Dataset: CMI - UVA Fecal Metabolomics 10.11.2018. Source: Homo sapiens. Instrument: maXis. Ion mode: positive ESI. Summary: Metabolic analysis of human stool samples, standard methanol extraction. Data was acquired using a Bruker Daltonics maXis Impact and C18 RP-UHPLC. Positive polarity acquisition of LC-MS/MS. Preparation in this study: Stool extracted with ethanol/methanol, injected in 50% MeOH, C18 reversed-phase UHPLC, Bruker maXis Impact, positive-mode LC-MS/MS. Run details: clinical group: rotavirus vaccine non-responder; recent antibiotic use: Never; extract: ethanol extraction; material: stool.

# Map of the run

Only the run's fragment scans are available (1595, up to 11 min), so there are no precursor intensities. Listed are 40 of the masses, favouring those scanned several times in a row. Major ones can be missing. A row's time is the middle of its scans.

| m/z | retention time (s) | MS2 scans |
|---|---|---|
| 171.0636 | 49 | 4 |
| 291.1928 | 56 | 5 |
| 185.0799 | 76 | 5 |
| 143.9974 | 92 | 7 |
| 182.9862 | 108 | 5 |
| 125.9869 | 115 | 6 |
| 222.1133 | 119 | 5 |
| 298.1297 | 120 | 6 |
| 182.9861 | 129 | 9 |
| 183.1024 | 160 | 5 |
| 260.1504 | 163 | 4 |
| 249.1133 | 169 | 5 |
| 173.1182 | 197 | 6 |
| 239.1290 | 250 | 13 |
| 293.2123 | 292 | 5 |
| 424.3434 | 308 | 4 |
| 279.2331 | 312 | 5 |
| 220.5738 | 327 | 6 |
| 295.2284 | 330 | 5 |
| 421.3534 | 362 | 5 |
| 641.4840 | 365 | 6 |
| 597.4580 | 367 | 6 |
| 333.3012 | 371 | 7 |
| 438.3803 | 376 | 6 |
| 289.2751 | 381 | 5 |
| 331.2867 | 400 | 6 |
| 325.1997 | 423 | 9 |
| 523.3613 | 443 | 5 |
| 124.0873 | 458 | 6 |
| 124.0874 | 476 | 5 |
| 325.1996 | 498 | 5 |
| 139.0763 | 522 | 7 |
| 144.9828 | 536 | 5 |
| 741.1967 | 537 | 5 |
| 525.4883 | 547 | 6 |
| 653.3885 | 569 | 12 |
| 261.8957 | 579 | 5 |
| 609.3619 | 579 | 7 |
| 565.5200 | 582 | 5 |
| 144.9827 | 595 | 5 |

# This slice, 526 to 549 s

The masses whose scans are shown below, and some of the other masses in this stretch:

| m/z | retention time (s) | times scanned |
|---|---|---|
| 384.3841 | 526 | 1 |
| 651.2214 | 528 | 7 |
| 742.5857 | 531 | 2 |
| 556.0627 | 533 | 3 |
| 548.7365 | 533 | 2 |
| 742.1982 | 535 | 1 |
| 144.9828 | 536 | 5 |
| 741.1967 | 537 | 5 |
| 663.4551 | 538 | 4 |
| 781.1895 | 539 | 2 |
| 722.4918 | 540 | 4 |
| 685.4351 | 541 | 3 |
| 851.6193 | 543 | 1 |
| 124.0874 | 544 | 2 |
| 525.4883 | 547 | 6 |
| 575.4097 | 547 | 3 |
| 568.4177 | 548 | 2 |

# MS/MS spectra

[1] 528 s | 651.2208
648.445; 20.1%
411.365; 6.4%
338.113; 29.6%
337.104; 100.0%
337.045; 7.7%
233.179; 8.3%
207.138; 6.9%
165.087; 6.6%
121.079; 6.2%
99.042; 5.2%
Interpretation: Ion formula probably C36H36NaO10+. A better scan would help confirm this. (p = 0.78).
Fragment ions: m/z 99.042 C3H8NaO2+; m/z 207.138 C13H19O2+; m/z 337.104 C18H18NaO5+; m/z 338.113 C18H19NaO5+•

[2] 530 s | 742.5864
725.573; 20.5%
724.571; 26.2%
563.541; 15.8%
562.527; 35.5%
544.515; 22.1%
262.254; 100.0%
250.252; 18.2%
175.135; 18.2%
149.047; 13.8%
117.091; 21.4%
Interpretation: Likely formula C42H79NO9 ([M+H]+, ion C42H80NO9+). (p = 0.83). Likely class: Sphingolipids.
Fragment ions: m/z 117.091 C6H13O2+; m/z 149.047 C8H7NO2+•; m/z 175.135 C12H17N+•; m/z 262.254 C18H32N+; m/z 563.541 C37H71O3+ loss of C5H9NO6; m/z 724.571 C42H78NO8+ loss of H2O

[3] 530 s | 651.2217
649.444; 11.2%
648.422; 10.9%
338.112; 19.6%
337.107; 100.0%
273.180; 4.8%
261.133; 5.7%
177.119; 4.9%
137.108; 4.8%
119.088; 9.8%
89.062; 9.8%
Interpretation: Ion formula probably C36H36NaO10+. (p = 0.79).
Fragment ions: m/z 261.133 C10H22NaO6+

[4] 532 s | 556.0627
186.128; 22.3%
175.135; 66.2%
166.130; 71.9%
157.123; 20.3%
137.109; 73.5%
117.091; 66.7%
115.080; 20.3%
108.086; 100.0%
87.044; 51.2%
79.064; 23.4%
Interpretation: Ion formula probably C22H18Cl2F6N3O3+. A better scan would help confirm this.

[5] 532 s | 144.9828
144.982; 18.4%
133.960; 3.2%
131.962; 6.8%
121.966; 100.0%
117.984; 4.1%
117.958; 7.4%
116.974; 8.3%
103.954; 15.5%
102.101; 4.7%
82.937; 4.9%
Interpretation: Likely inorganic or metal-containing ion. (p = 0.80)

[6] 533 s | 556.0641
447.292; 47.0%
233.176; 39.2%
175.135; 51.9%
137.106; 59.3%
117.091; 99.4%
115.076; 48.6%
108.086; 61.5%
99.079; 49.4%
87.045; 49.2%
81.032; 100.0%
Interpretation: Ion formula probably C22H18Cl2F6N3O3+. A better scan would help confirm this.

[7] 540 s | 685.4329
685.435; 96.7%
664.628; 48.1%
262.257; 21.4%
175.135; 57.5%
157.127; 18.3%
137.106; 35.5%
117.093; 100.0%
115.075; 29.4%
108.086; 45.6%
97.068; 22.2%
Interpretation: No confident match or formula.

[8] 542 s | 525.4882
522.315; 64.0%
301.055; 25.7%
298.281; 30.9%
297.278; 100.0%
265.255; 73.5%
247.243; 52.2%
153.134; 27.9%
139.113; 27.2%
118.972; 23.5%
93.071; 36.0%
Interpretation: Ion formula probably C33H65O4+. Much of the strong signal is not assigned to this ion.

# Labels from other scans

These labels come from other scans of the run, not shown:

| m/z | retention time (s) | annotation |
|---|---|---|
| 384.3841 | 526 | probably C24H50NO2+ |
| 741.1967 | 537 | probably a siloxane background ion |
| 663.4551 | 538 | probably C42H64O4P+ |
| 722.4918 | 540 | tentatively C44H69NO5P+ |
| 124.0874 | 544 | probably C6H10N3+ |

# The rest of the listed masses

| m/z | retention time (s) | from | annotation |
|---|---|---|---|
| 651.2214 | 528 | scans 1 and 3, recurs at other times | tentatively C36H36NaO10+ (perhaps background, or a peak's tail) |
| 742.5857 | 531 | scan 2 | probably C42H79NO9 [M+H]+ |
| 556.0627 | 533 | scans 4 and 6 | tentatively C22H18Cl2F6N3O3+ |
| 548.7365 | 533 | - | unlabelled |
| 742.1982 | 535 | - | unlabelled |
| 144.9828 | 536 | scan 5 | probably an inorganic or metal-containing ion |
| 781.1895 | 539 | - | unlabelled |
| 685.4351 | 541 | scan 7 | unlabelled |
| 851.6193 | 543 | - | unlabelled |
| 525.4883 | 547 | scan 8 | tentatively C33H65O4+ (the spectrum may be mixed) |
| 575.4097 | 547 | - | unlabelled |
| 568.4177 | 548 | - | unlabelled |